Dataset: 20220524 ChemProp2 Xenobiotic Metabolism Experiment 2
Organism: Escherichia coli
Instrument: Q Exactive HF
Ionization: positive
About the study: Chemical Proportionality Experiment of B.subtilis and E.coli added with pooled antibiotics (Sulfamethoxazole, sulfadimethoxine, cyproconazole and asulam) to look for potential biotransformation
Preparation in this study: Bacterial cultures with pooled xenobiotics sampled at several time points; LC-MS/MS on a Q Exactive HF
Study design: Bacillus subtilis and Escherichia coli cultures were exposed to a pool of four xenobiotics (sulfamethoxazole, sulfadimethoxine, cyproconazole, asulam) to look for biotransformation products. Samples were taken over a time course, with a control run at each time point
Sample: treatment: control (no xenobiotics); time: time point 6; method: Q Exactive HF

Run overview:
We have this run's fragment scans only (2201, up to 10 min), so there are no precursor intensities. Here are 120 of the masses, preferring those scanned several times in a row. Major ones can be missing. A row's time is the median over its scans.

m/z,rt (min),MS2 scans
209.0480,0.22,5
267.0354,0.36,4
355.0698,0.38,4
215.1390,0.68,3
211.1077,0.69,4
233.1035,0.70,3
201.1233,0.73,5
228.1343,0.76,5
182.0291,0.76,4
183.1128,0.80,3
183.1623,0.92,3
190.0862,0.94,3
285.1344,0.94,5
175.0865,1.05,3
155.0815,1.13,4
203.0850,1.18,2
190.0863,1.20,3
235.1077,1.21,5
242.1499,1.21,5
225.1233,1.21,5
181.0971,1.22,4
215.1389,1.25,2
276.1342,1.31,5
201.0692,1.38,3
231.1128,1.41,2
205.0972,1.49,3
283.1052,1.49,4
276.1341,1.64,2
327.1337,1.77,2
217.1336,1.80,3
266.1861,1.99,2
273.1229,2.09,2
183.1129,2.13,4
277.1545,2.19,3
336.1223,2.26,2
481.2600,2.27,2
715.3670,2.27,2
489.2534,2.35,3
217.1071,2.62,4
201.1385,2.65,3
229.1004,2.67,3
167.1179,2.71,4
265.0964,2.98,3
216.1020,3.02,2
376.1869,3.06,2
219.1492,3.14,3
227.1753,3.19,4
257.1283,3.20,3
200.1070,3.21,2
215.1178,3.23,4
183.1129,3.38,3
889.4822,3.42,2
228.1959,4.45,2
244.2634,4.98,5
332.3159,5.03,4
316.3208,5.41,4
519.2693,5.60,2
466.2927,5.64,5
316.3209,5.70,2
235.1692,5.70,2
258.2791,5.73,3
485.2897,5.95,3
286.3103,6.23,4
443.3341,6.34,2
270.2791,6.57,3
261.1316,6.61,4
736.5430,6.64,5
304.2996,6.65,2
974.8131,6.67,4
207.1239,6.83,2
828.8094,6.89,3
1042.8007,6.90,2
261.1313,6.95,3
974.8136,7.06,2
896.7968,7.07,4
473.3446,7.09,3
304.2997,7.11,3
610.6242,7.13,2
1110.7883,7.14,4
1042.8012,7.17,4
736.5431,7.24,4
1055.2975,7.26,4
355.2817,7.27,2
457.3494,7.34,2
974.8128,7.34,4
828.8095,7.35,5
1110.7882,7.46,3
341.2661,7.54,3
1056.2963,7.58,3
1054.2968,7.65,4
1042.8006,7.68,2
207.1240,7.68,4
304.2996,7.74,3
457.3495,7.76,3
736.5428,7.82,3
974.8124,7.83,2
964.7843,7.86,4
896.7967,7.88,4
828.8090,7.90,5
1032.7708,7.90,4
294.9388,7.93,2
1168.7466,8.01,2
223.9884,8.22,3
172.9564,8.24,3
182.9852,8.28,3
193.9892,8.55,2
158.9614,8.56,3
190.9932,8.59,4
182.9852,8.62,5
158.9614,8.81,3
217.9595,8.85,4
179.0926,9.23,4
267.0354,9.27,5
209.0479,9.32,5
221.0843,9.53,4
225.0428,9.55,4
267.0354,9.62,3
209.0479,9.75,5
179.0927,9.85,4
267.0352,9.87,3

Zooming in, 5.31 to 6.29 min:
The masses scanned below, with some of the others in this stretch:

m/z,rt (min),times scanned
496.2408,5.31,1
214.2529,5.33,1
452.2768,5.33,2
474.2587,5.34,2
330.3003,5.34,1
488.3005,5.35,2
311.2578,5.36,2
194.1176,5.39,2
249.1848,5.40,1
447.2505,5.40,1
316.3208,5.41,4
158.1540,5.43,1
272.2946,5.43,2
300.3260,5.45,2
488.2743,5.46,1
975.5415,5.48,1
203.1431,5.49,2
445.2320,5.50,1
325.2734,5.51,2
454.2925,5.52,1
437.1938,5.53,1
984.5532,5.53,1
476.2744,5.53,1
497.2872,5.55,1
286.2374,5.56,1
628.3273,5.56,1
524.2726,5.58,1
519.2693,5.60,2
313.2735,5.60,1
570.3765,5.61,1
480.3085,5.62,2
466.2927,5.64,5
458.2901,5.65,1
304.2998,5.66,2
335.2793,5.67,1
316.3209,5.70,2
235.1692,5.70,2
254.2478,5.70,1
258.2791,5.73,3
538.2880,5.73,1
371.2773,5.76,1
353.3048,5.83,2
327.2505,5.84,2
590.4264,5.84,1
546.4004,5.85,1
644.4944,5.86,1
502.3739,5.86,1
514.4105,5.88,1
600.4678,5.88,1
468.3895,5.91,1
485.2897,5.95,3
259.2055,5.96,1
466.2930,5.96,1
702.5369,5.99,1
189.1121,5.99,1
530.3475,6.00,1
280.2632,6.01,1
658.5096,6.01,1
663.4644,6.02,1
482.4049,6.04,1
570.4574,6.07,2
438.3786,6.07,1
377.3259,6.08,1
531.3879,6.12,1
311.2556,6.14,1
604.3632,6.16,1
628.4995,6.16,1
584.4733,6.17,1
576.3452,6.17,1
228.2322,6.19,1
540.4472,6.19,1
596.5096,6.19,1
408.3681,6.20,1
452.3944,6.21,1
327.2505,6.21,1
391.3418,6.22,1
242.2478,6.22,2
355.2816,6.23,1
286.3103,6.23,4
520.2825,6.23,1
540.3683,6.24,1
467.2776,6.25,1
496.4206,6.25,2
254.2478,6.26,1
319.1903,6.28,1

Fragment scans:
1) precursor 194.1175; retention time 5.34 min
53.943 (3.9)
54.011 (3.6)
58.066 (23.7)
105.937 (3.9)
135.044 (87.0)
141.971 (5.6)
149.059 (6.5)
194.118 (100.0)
[M]+ of C11H16NO2; best candidate, uncertain: (4-carboxyphenyl)methyl-trimethylazanium, C[N+](C)(C)Cc1ccc(C(=O)O)cc1. Estimated probability 0.56.
Possible structures for C11H16NO2 [M]+ (probability):
  (4-carboxyphenyl)methyl-trimethylazanium, C[N+](C)(C)Cc1ccc(C(=O)O)cc1 0.56
  (3-carboxyphenyl)methyl-trimethylazanium, C[N+](C)(C)Cc1cccc(C(=O)O)c1 0.06
  other 0.38
Assigned peaks:
  m/z 58.066 C3H8N+
  m/z 135.044 C8H7O2+ (loss of C3H9N)
  m/z 149.059 C9H9O2+ (loss of C2H7N)
  m/z 194.118 C11H16NO2+ precursor

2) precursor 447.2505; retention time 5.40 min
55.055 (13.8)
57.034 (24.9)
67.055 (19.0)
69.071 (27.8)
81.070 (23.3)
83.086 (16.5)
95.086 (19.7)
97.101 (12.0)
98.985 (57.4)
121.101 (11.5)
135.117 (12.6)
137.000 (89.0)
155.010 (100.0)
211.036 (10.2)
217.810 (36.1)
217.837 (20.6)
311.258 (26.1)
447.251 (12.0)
Formula candidates: C22H40O7P+ 0.34. Small ions: 135.117 C10H15+, 121.101 C9H13+, 97.101 C7H13+, 95.086 C7H11+, 83.086 C6H11+, 81.070 C6H9+, 67.055 C5H7+.

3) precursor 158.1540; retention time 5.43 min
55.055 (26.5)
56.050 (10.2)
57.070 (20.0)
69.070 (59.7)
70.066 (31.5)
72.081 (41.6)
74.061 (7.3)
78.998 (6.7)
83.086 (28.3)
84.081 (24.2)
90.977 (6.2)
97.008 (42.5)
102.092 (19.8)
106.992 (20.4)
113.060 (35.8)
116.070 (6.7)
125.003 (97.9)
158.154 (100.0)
Likely formula C9H19NO ([M+H]+, ion C9H20NO+). Estimated probability 0.80.
Possible structures for C9H19NO [M+H]+ (probability):
  1-Hydroxy-2,2,6,6-tetramethylpiperidine, CC1(C)CCCC(C)(C)N1O 0.35
  1-nitrosononane, CCCCCCCCCN=O (in silico) 0.05
  7-methyl-1-nitrosooctane, CC(C)CCCCCCN=O 0.04
  other 0.56
Assigned peaks:
  m/z 55.055 C4H7+
  m/z 56.050 C3H6N+
  m/z 57.070 C4H9+
  m/z 69.070 C5H9+ (loss of C4H11NO)
  m/z 70.066 C4H8N+ (loss of C5H12O)
  m/z 72.081 C4H10N+ (loss of C5H10O)
  m/z 74.061 C3H8NO+ (loss of C6H12)
  m/z 83.086 C6H11+ (loss of C3H9NO)
  m/z 84.081 C5H10N+ (loss of C4H10O)
  m/z 102.092 C5H12NO+ (loss of C4H8)
  m/z 158.154 C9H20NO+ precursor

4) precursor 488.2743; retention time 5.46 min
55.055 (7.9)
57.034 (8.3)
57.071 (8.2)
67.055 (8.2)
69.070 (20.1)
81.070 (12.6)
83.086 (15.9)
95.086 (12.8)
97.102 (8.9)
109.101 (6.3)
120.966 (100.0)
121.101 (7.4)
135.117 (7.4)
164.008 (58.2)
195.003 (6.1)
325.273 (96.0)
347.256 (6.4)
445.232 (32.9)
Ion formula C22H44NNaO7P+; adduct and structure open. Estimated probability 0.98. Class: Glycerophospholipids.
Assigned peaks:
  m/z 55.055 C4H7+
  m/z 57.034 C3H5O+
  m/z 57.071 C4H9+
  m/z 67.055 C5H7+
  m/z 69.070 C5H9+
  m/z 81.070 C6H9+
  m/z 83.086 C6H11+
  m/z 95.086 C7H11+
  m/z 97.102 C7H13+
  m/z 109.101 C8H13+
  m/z 121.101 C9H13+
  m/z 135.117 C10H15+
  m/z 164.008 C2H8NNaO4P+
  m/z 195.003 C3H9NaO6P+
  m/z 325.273 C20H37O3+
  m/z 347.256 C20H36NaO3+
  m/z 445.232 C20H39NaO7P+ (loss of C2H5N)

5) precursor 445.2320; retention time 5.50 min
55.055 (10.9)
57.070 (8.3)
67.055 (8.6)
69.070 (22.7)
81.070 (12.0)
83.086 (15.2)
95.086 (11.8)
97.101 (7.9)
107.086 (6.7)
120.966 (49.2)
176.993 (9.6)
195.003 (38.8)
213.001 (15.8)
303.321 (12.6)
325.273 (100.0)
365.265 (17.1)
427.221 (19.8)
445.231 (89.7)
Ion formula probably C20H39NaO7P+. The call may need more than this one scan.

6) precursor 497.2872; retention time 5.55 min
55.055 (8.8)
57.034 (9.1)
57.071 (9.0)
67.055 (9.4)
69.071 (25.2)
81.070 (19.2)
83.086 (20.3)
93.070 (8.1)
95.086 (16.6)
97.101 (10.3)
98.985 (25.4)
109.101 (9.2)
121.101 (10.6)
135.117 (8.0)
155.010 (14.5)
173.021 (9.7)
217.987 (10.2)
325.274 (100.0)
Tentatively the lipid LPG 17:1 (C23H45O9P, [M+H]+). Estimated probability 0.55.
Assigned peaks:
  m/z 55.055 C4H7+
  m/z 57.034 C3H5O+
  m/z 57.071 C4H9+
  m/z 67.055 C5H7+
  m/z 69.071 C5H9+
  m/z 81.070 C6H9+
  m/z 83.086 C6H11+
  m/z 93.070 C7H9+
  m/z 95.086 C7H11+
  m/z 97.101 C7H13+
  m/z 98.985 H4O4P+
  m/z 109.101 C8H13+
  m/z 121.101 C9H13+
  m/z 135.117 C10H15+
  m/z 155.010 C3H8O5P+
  m/z 173.021 C3H10O6P+
  m/z 325.274 C20H37O3+

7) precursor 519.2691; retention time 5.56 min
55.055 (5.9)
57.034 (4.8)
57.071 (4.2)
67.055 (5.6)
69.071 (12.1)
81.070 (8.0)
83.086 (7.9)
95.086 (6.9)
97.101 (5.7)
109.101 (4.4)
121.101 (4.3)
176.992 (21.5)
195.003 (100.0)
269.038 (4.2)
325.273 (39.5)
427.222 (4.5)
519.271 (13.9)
Comes out with scan 6, and the two masses fit one molecule, C23H45O9P, as [M+H]+ there and [M+Na]+ here. The ion is then C23H45NaO9P+.
Assigned peaks:
  m/z 55.055 C4H7+
  m/z 57.034 C3H5O+
  m/z 57.071 C4H9+
  m/z 67.055 C5H7+
  m/z 69.071 C5H9+
  m/z 81.070 C6H9+
  m/z 83.086 C6H11+
  m/z 95.086 C7H11+
  m/z 97.101 C7H13+
  m/z 109.101 C8H13+
  m/z 121.101 C9H13+
  m/z 176.992 C3H7NaO5P+
  m/z 195.003 C3H9NaO6P+
  m/z 325.273 C20H37O3+
  m/z 427.222 C20H37NaO6P+ (loss of C3H8O3)
  m/z 519.271 C23H45NaO9P+ precursor

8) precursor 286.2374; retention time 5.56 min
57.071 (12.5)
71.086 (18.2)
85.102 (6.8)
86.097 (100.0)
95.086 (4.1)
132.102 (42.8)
Tentatively 2-(decanoylamino)hexanoic acid, CCCCCCCCCC(=O)NC(CCCC)C(=O)O or a related isomer (C16H31NO3, [M+H]+). Estimated probability 0.51. Class: Carboxylic acids and derivatives.
Assigned peaks:
  m/z 57.071 C4H9+
  m/z 71.086 C5H11+
  m/z 85.102 C6H13+
  m/z 86.097 C5H12N+
  m/z 95.086 C7H11+
  m/z 132.102 C6H14NO2+

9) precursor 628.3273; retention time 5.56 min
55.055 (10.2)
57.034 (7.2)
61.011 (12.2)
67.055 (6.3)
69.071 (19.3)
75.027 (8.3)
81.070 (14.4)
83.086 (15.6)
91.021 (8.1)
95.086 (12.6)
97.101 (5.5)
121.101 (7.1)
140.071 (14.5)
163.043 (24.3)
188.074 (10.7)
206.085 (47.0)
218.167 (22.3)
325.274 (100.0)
Small ions: 140.071 C7H10NO2+, 121.101 C9H13+, 97.101 C7H13+, 95.086 C7H11+, 83.086 C6H11+, 81.070 C6H9+, 69.071 C5H9+, 67.055 C5H7+, 57.034 C3H5O+.

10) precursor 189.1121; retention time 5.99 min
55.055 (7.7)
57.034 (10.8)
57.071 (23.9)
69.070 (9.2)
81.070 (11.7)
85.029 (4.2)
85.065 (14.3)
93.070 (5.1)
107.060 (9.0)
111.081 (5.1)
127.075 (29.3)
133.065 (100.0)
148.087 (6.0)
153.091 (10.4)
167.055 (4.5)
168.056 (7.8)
Ion formula C9H17O4+; adduct and structure open. Estimated probability 0.99.
Assigned peaks:
  m/z 55.055 C4H7+
  m/z 57.034 C3H5O+
  m/z 57.071 C4H9+
  m/z 69.070 C5H9+
  m/z 81.070 C6H9+
  m/z 85.029 C4H5O2+
  m/z 85.065 C5H9O+
  m/z 93.070 C7H9+
  m/z 111.081 C7H11O+ (loss of C2H6O3)
  m/z 127.075 C7H11O2+ (loss of C2H6O2)
  m/z 153.091 C9H13O2+ (loss of 2 H2O)

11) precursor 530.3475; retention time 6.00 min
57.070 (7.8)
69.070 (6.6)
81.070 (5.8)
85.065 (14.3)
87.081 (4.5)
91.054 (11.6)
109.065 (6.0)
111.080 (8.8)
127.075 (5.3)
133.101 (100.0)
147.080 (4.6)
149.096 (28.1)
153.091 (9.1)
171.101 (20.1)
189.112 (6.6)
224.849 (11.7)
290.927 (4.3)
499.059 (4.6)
Likely formula C31H44O6 ([M+NH4]+, ion C31H48NO6+). Estimated probability 0.88. Class: Benzene and substituted derivatives.
Assigned peaks:
  m/z 57.070 C4H9+
  m/z 69.070 C5H9+
  m/z 81.070 C6H9+
  m/z 85.065 C5H9O+
  m/z 87.081 C5H11O+
  m/z 91.054 C7H7+
  m/z 109.065 C7H9O+
  m/z 111.080 C7H11O+
  m/z 127.075 C7H11O2+
  m/z 133.101 C10H13+
  m/z 147.080 C10H11O+
  m/z 149.096 C10H13O+
  m/z 153.091 C9H13O2+
  m/z 189.112 C9H17O4+

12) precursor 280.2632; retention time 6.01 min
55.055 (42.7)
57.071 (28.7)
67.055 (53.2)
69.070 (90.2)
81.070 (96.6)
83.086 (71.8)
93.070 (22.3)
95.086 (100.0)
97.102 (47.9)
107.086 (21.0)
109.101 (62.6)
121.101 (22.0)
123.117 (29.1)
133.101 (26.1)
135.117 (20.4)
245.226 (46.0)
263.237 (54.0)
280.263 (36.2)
Tentatively the lipid FA 18:2 amide (C18H33NO, [M+H]+). Estimated probability 0.66.
Assigned peaks:
  m/z 55.055 C4H7+
  m/z 57.071 C4H9+
  m/z 67.055 C5H7+
  m/z 69.070 C5H9+
  m/z 81.070 C6H9+
  m/z 83.086 C6H11+
  m/z 93.070 C7H9+
  m/z 95.086 C7H11+
  m/z 97.102 C7H13+
  m/z 107.086 C8H11+
  m/z 109.101 C8H13+
  m/z 121.101 C9H13+
  m/z 123.117 C9H15+
  m/z 133.101 C10H13+
  m/z 135.117 C10H15+
  m/z 245.226 C18H29+ (loss of H2O + NH3)
  m/z 263.237 C18H31O+ (loss of NH3)
  m/z 280.263 C18H34NO+ precursor

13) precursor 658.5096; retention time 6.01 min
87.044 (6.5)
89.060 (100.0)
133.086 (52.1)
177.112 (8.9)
Likely formula C33H68O11 ([M+NH4]+, ion C33H72NO11+). Estimated probability 0.77.
Possible structures for C33H68O11 [M+NH4]+ (probability):
  C13-Alcohol-10-ethoxylate, CCCCCCCCCCCCCOCCOCCOCCOCCOCCOCCOCCOCCOCCOCCO 0.23
  CCCCCCCCCCCC(C)OCCOCCOCCOCCOCCOCCOCCOCCOCCOCCO 0.20
  CC(C)CCCCCCCCCCOCCOCCOCCOCCOCCOCCOCCOCCOCCOCCO 0.05
  other 0.52
Assigned peaks:
  m/z 87.044 C4H7O2+
  m/z 89.060 C4H9O2+
  m/z 133.086 C6H13O3+
  m/z 177.112 C8H17O4+

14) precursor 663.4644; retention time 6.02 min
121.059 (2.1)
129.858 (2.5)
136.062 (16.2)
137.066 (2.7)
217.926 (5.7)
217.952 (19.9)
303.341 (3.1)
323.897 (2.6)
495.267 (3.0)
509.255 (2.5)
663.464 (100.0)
Appears at about the same time as scan 13, and the two masses fit one molecule, C33H68O11, as [M+NH4]+ there and [M+Na]+ here. So this ion is probably C33H68NaO11+.

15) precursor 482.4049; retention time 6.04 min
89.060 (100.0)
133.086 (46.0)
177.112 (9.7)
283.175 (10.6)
Likely formula C25H52O7 ([M+NH4]+, ion C25H56NO7+). Estimated probability 0.89. Class: Organooxygen compounds.
Possible structures for C25H52O7 [M+NH4]+ (probability):
  CCCCCCCCCCCCCOCCOCCOCCOCCOCCOCCO 0.27
  CCCCCCCCCCCC(C)OCCOCCOCCOCCOCCOCCO (in silico) 0.08
  other 0.65
Assigned peaks:
  m/z 283.175 C12H27O7+

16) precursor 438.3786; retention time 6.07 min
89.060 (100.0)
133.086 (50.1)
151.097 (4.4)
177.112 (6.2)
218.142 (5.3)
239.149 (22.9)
Likely formula C23H48O6 ([M+NH4]+, ion C23H52NO6+). Estimated probability 0.89.
Possible structures for C23H48O6 [M+NH4]+ (probability):
  2-[2-[2-[2-(2-tridecoxyethoxy)ethoxy]ethoxy]ethoxy]ethanol, CCCCCCCCCCCCCOCCOCCOCCOCCOCCO 0.20
  CCCCCCCCCCCC(C)OCCOCCOCCOCCOCCO (in silico) 0.11
  other 0.69
Assigned peaks:
  m/z 151.097 C6H15O4+
  m/z 239.149 C10H23O6+

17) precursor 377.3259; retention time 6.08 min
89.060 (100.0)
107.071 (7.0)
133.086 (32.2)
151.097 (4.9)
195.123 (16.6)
Tentatively 2-[2-[2-(2-tridecoxyethoxy)ethoxy]ethoxy]ethanol, CCCCCCCCCCCCCOCCOCCOCCOCCO or a related isomer (C21H44O5, [M+H]+). Estimated probability 0.57. Class: Organooxygen compounds.
Assigned peaks:
  m/z 107.071 C4H11O3+
  m/z 151.097 C6H15O4+
  m/z 195.123 C8H19O5+

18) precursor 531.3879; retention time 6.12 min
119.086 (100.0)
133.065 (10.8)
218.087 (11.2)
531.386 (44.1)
Likely formula C27H56O8 ([M+Na]+, ion C27H56NaO8+). Another ion of the same compound would help confirm this. Estimated probability 0.88.
Assigned peaks:
  m/z 119.086 C9H11+
  m/z 133.065 C9H9O+
  m/z 531.386 C27H56NaO8+ precursor

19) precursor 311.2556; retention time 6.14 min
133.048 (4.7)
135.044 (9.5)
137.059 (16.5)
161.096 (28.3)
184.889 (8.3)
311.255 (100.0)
Ion formula C17H36NaO3+; adduct and structure open. Another ion of the same compound would help confirm this.

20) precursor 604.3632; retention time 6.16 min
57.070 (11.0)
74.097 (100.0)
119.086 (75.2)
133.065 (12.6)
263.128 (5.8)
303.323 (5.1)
Formula candidates: C37H50NO6+ 0.74. If C37H50NO6+: assigned product ions: 263.128 C15H19O4+, 133.065 C9H9O+, 119.086 C9H11+, 74.097 C4H12N+, 57.070 C4H9+.

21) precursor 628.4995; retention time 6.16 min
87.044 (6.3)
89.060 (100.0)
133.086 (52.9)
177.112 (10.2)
Tentatively CCCCCCCCCCCCCCOCCOCCOCCOCCOCCOCCOCCOCCOCCO or a related isomer (C32H66O10, [M+NH4]+). Estimated probability 0.66. Class: Organooxygen compounds.
Assigned peaks:
  m/z 87.044 C4H7O2+
  m/z 89.060 C4H9O2+
  m/z 133.086 C6H13O3+
  m/z 177.112 C8H17O4+

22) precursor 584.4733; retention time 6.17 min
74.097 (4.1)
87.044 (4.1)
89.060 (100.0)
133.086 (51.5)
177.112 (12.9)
Tentatively CCCCCCCCCCCCCCOCCOCCOCCOCCOCCOCCOCCOCCO or a related isomer (C30H62O9, [M+NH4]+). Estimated probability 0.60. Class: Organooxygen compounds.
Assigned peaks:
  m/z 87.044 C4H7O2+
  m/z 89.060 C4H9O2+
  m/z 133.086 C6H13O3+
  m/z 177.112 C8H17O4+

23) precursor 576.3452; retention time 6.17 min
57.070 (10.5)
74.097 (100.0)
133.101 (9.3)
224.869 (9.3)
Small ions: 133.101 C10H13+, 74.097 C4H12N+, 57.070 C4H9+.

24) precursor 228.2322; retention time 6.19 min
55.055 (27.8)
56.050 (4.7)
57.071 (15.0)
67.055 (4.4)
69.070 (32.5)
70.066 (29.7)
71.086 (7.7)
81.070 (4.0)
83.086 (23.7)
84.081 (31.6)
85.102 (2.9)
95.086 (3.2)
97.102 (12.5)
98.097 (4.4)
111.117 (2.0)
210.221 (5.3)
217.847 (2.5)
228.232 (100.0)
Likely formula C14H29NO ([M+H]+, ion C14H30NO+). Estimated probability 0.86.
Assigned peaks:
  m/z 55.055 C4H7+
  m/z 56.050 C3H6N+
  m/z 57.071 C4H9+
  m/z 67.055 C5H7+
  m/z 69.070 C5H9+
  m/z 70.066 C4H8N+
  m/z 71.086 C5H11+
  m/z 81.070 C6H9+
  m/z 83.086 C6H11+
  m/z 84.081 C5H10N+
  m/z 85.102 C6H13+
  m/z 95.086 C7H11+
  m/z 97.102 C7H13+
  m/z 98.097 C6H12N+
  m/z 111.117 C8H15+
  m/z 210.221 C14H28N+ (loss of H2O)
  m/z 228.232 C14H30NO+ precursor

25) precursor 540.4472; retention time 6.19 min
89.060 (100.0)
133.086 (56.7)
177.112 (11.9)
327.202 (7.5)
Tentatively CCCCCCCCCCCCCCOCCOCCOCCOCCOCCOCCOCCO or a related isomer (C28H58O8, [M+NH4]+). Estimated probability 0.60. Class: Organooxygen compounds.
Assigned peaks:
  m/z 327.202 C14H31O8+

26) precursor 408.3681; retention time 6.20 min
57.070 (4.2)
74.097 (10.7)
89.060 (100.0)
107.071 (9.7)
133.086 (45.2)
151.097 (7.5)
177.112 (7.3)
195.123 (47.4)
Tentatively 2-[2-[2-(2-tetradecoxyethoxy)ethoxy]ethoxy]ethanol, CCCCCCCCCCCCCCOCCOCCOCCOCCO or a related isomer (C22H46O5, [M+NH4]+). Estimated probability 0.65. Class: Organooxygen compounds.
Assigned peaks:
  m/z 57.070 C4H9+
  m/z 107.071 C4H11O3+
  m/z 151.097 C6H15O4+
  m/z 195.123 C8H19O5+

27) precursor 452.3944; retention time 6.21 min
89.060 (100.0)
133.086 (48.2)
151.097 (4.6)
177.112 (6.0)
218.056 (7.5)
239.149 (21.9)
[M+NH4]+ of C24H50O6; probably CCCCCCCCCCCCCCOCCOCCOCCOCCOCCO or a near isomer. Estimated probability 0.74. Class: Organooxygen compounds.
Assigned peaks:
  m/z 151.097 C6H15O4+
  m/z 239.149 C10H23O6+

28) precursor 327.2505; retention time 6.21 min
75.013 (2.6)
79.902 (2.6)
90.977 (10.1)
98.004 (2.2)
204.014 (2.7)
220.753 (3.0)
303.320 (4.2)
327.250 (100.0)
Ion formula C17H36NaO4+; adduct and structure open. Another ion of the same compound would help confirm this.

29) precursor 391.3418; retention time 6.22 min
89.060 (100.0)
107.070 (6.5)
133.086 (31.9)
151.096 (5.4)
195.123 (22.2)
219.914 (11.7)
Appears at about the same time as scan 26, and together they fit one molecule, C22H46O5, as [M+NH4]+ there and [M+H]+ here. [M+H]+ of C22H46O5; probably 2-[2-[2-(2-tetradecoxyethoxy)ethoxy]ethoxy]ethanol, CCCCCCCCCCCCCCOCCOCCOCCOCCO or a near isomer. Estimated probability 0.72. Class: Organooxygen compounds.
Assigned peaks:
  m/z 107.070 C4H11O3+
  m/z 151.096 C6H15O4+
  m/z 195.123 C8H19O5+

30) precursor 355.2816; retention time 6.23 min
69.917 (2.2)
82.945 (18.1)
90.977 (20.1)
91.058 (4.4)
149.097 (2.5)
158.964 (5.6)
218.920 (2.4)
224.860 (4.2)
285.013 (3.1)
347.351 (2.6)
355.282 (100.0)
Ion formula C19H40NaO4+; adduct and structure open. Another ion of the same compound would help confirm this.

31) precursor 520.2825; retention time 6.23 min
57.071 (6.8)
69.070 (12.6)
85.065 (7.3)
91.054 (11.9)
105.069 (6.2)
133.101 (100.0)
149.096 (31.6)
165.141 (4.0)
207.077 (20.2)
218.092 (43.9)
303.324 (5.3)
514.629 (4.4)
Small ions: 149.096 C10H13O+, 133.101 C10H13+, 91.054 C7H7+, 85.065 C5H9O+, 69.070 C5H9+.

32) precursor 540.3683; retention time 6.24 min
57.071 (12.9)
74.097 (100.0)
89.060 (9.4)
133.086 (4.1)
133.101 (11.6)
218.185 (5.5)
Ion formula probably C33H50NO5+. The call may need more than this one scan. Estimated probability 0.74.
Possible structures for C33H49NO5 [M+H]+ (probability):
  Phe-DCA, CC(CCC(=O)NC(Cc1ccccc1)C(=O)O)C1CCC2C3CCC4CC(O)CCC4(C)C3CC(O)C12C 0.14
  other 0.86
Assigned peaks:
  m/z 57.071 C4H9+
  m/z 74.097 C4H12N+
  m/z 133.101 C10H13+

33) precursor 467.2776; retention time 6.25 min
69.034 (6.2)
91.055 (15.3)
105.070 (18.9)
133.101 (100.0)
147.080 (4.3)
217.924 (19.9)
Ion formula probably C29H39O5+. Estimated probability 0.54.
Possible structures for C29H40O6 [M+H-H2O]+ (probability):
  CCCc1ccc(C2OC(C(O)CO)C3OC(c4ccc(CCC)cc4)OC(CCC)C3O2)cc1 0.23
  other 0.77
Assigned peaks:
  m/z 69.034 C4H5O+
  m/z 91.055 C7H7+
  m/z 105.070 C8H9+
  m/z 133.101 C10H13+
  m/z 147.080 C10H11O+

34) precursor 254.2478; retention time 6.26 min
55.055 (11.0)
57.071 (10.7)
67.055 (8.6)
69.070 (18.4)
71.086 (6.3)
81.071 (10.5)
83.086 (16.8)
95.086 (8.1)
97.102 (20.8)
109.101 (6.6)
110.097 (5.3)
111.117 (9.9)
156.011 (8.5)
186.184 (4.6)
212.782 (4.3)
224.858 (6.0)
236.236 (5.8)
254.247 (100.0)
Likely formula C16H31NO ([M+H]+, ion C16H32NO+). Estimated probability 0.73.
Possible structures for C16H31NO [M+H]+ (probability):
  nitrosocyclohexadecane, O=NC1CCCCCCCCCCCCCCC1 0.11
  CCCCCCCCCCCCCC=CCN=O (in silico) 0.06
  other 0.83
Assigned peaks:
  m/z 55.055 C4H7+
  m/z 57.071 C4H9+
  m/z 67.055 C5H7+
  m/z 69.070 C5H9+
  m/z 71.086 C5H11+
  m/z 81.071 C6H9+
  m/z 83.086 C6H11+
  m/z 95.086 C7H11+
  m/z 97.102 C7H13+
  m/z 109.101 C8H13+
  m/z 110.097 C7H12N+
  m/z 111.117 C8H15+
  m/z 254.247 C16H32NO+ precursor

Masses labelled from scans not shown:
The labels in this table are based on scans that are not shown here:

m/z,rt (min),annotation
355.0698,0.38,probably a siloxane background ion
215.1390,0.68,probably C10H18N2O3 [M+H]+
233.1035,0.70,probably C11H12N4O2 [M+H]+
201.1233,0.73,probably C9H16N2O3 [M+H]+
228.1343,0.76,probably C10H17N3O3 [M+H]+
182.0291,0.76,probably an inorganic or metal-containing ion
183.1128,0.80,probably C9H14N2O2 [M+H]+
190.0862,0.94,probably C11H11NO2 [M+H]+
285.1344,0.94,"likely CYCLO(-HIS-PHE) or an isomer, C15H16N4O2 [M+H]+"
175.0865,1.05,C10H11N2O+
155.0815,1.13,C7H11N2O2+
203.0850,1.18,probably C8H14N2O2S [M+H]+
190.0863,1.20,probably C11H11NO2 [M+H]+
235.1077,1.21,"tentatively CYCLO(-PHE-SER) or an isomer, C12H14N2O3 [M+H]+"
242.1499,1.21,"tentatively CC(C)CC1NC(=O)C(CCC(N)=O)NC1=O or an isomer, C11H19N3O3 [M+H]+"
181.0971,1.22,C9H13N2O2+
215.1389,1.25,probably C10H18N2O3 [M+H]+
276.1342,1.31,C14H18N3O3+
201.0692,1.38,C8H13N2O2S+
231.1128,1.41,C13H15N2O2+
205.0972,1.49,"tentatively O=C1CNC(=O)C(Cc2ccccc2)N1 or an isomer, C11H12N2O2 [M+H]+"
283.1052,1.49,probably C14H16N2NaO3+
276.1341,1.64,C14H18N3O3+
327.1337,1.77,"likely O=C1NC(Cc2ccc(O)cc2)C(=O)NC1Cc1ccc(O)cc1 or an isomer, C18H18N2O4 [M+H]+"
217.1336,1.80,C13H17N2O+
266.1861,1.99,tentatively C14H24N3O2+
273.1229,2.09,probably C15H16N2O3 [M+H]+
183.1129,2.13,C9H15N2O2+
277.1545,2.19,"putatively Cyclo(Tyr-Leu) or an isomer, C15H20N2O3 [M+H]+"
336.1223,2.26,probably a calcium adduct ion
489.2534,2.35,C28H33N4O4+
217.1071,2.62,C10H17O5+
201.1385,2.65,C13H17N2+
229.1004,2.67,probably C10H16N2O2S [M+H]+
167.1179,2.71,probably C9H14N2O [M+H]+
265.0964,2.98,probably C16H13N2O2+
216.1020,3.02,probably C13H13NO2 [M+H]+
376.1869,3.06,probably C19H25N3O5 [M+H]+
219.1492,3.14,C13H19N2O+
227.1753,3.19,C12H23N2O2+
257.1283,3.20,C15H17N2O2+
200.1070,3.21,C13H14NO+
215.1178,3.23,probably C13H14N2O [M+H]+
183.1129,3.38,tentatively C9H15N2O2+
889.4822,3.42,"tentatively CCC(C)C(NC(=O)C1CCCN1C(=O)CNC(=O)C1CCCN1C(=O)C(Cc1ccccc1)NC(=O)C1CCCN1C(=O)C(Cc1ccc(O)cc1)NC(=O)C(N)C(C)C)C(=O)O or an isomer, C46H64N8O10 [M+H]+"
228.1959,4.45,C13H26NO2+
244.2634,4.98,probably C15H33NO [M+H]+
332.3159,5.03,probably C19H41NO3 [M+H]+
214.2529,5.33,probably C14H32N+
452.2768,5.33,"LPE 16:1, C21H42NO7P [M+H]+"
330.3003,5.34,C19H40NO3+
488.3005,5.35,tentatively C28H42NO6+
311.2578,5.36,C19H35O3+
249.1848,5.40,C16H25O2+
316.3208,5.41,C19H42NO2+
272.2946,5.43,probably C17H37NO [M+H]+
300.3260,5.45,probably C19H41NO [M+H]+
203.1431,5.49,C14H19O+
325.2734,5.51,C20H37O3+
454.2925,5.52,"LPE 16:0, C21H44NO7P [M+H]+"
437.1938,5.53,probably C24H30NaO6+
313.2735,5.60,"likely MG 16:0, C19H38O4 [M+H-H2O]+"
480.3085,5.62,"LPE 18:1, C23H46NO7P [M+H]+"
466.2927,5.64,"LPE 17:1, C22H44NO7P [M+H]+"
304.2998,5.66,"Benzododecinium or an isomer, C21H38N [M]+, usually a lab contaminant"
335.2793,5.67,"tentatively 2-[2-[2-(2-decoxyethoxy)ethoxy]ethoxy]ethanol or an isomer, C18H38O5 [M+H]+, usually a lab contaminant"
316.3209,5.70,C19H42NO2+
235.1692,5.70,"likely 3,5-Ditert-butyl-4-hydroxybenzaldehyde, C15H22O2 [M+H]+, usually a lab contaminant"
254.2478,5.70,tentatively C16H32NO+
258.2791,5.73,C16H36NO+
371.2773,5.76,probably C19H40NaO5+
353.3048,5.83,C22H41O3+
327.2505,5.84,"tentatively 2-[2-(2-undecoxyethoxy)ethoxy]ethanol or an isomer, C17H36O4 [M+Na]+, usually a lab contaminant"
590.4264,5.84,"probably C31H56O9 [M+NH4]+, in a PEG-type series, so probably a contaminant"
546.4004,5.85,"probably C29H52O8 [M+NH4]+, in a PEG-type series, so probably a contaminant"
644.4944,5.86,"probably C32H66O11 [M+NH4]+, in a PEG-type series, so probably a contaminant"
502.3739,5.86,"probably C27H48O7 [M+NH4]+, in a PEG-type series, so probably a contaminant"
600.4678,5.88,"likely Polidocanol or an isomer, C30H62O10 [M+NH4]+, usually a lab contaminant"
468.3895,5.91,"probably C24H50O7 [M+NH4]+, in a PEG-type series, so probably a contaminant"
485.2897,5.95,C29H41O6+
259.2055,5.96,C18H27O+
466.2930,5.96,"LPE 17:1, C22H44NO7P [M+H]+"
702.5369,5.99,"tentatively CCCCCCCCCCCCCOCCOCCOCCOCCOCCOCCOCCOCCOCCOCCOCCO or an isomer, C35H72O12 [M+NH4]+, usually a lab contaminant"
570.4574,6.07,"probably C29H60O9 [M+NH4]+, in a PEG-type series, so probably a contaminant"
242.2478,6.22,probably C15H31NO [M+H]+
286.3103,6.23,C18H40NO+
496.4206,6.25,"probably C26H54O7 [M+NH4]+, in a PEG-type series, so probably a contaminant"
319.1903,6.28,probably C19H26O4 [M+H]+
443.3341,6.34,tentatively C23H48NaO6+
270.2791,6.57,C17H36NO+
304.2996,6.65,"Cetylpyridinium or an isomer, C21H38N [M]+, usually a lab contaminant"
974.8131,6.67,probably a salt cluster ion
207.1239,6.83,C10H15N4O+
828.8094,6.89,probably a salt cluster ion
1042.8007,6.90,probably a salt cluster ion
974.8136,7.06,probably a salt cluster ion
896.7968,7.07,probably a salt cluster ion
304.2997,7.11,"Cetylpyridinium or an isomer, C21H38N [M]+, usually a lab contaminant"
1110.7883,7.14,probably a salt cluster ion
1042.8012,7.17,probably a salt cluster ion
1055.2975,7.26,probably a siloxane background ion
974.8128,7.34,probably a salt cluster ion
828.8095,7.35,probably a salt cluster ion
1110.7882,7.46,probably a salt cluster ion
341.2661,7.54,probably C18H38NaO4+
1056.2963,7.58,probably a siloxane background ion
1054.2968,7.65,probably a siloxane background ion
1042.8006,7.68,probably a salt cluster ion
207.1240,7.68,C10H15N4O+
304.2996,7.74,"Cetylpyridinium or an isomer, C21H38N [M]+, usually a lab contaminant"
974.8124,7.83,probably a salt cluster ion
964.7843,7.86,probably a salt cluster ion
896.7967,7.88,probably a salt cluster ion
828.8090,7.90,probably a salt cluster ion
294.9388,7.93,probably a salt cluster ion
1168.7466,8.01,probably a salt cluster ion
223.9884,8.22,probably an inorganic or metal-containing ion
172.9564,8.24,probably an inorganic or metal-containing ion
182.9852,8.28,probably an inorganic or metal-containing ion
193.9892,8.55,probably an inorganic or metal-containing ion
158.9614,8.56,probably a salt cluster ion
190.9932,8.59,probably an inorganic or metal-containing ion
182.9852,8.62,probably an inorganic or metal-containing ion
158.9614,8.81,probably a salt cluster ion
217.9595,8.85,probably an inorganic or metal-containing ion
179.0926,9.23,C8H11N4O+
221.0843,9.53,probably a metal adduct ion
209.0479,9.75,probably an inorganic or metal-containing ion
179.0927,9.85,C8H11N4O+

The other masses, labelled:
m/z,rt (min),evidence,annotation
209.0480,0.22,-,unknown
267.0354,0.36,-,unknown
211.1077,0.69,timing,probably [M+H-NH3]+ of the molecule that gives 228.1343 (C10H17N3O3)
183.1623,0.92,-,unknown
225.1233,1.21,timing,probably [M+H-NH3]+ of the molecule that gives 242.1499 (tentatively CC(C)CC1NC(=O)C(CCC(N)=O)NC1=O or an isomer)
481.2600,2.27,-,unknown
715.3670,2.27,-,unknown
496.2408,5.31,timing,probably [M+2Na-H]+ of the molecule that gives 452.2768 (LPE 16:1)
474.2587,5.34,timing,probably [M+Na]+ of the molecule that gives 452.2768 (LPE 16:1)
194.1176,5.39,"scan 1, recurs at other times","tentatively (4-carboxyphenyl)methyl-trimethylazanium, C11H16NO2 [M]+, usually a lab contaminant (perhaps background, or a peak's tail)"
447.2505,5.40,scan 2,unknown
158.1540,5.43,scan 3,probably C9H19NO [M+H]+
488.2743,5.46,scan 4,C22H44NNaO7P+
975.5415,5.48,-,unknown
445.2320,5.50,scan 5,tentatively C20H39NaO7P+
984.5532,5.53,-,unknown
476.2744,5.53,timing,probably [M+Na]+ of the molecule that gives 454.2925 (LPE 16:0)
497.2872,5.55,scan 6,"tentatively LPG 17:1, C23H45O9P [M+H]+"
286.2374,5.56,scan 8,"tentatively 2-(decanoylamino)hexanoic acid or an isomer, C16H31NO3 [M+H]+"
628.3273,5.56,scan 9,unknown
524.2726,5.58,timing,probably [M+2Na-H]+ of the molecule that gives 480.3085 (LPE 18:1)
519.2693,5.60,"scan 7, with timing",probably [M+Na]+ of the molecule that gives 497.2872 (tentatively LPG 17:1)
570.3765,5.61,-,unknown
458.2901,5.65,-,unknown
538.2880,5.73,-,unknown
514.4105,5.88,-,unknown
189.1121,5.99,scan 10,C9H17O4+
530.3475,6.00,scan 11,probably C31H44O6 [M+NH4]+
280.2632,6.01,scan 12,"tentatively FA 18:2 amide, C18H33NO [M+H]+"
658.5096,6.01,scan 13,probably C33H68O11 [M+NH4]+
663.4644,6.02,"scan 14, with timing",probably [M+Na]+ of the molecule that gives 658.5096 (C33H68O11)
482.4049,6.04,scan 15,"probably C25H52O7 [M+NH4]+, in a PEG-type series, so probably a contaminant"
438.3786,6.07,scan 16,"probably C23H48O6 [M+NH4]+, in a PEG-type series, so probably a contaminant"
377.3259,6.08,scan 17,"tentatively 2-[2-[2-(2-tridecoxyethoxy)ethoxy]ethoxy]ethanol or an isomer, C21H44O5 [M+H]+, usually a lab contaminant"
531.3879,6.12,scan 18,probably C27H56O8 [M+Na]+
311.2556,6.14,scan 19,probably C17H36NaO3+
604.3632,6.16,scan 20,unknown
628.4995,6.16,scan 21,"tentatively CCCCCCCCCCCCCCOCCOCCOCCOCCOCCOCCOCCOCCOCCO or an isomer, C32H66O10 [M+NH4]+, usually a lab contaminant"
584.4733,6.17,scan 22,"tentatively CCCCCCCCCCCCCCOCCOCCOCCOCCOCCOCCOCCOCCO or an isomer, C30H62O9 [M+NH4]+, usually a lab contaminant"
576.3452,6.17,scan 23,unknown
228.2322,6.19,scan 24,probably C14H29NO [M+H]+
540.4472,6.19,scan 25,"tentatively CCCCCCCCCCCCCCOCCOCCOCCOCCOCCOCCOCCO or an isomer, C28H58O8 [M+NH4]+, usually a lab contaminant"
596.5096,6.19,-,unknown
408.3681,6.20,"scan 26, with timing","probably [M+NH4]+ of the molecule that gives 391.3418 (C22H46O5), usually a lab contaminant"
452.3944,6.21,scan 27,"likely CCCCCCCCCCCCCCOCCOCCOCCOCCOCCO or an isomer, C24H50O6 [M+NH4]+, usually a lab contaminant"
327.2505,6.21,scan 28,probably C17H36NaO4+
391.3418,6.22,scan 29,"likely 2-[2-[2-(2-tetradecoxyethoxy)ethoxy]ethoxy]ethanol or an isomer, C22H46O5 [M+H]+, usually a lab contaminant"
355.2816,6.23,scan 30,probably C19H40NaO4+
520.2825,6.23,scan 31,unknown
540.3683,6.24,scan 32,tentatively C33H50NO5+
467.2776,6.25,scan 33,tentatively C29H39O5+
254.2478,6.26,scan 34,probably C16H31NO [M+H]+
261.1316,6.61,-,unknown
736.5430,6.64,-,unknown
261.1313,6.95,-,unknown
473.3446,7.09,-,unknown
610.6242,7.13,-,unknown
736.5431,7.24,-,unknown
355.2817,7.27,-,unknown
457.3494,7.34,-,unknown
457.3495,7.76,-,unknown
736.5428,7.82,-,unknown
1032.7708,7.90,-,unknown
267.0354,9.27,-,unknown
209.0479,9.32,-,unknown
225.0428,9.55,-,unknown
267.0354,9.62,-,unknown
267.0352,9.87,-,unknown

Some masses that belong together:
- At 0.76 min, 2 masses probably come from one molecule, C10H17N3O3: 228.1343 [M+H]+ and 211.1077 [M+H-NH3]+.
- At 1.21 min, 2 masses probably come from one molecule, tentatively CC(C)CC1NC(=O)C(CCC(N)=O)NC1=O or an isomer (C11H19N3O3): 242.1499 [M+H]+ and 225.1233 [M+H-NH3]+.
- At 5.33 min, 3 masses probably come from one molecule, LPE 16:1 (C21H42NO7P): 452.2768 [M+H]+, 474.2587 [M+Na]+ and 496.2408 [M+2Na-H]+.
- At 5.52 min, 2 masses probably come from one molecule, LPE 16:0 (C21H44NO7P): 454.2925 [M+H]+ and 476.2744 [M+Na]+.
- At 5.55 min, 2 masses probably come from one molecule, tentatively LPG 17:1 (C23H45O9P): 497.2872 [M+H]+ and 519.2693 [M+Na]+.
- At 5.62 min, 2 masses probably come from one molecule, LPE 18:1 (C23H46NO7P): 480.3085 [M+H]+ and 524.2726 [M+2Na-H]+.
- At 6.01 min, 2 masses probably come from one molecule, C33H68O11: 658.5096 [M+NH4]+ and 663.4644 [M+Na]+.
- At 6.22 min, 2 masses probably come from one molecule, likely 2-[2-[2-(2-tetradecoxyethoxy)ethoxy]ethoxy]ethanol or an isomer (C22H46O5), usually a lab contaminant: 391.3418 [M+H]+ and 408.3681 [M+NH4]+.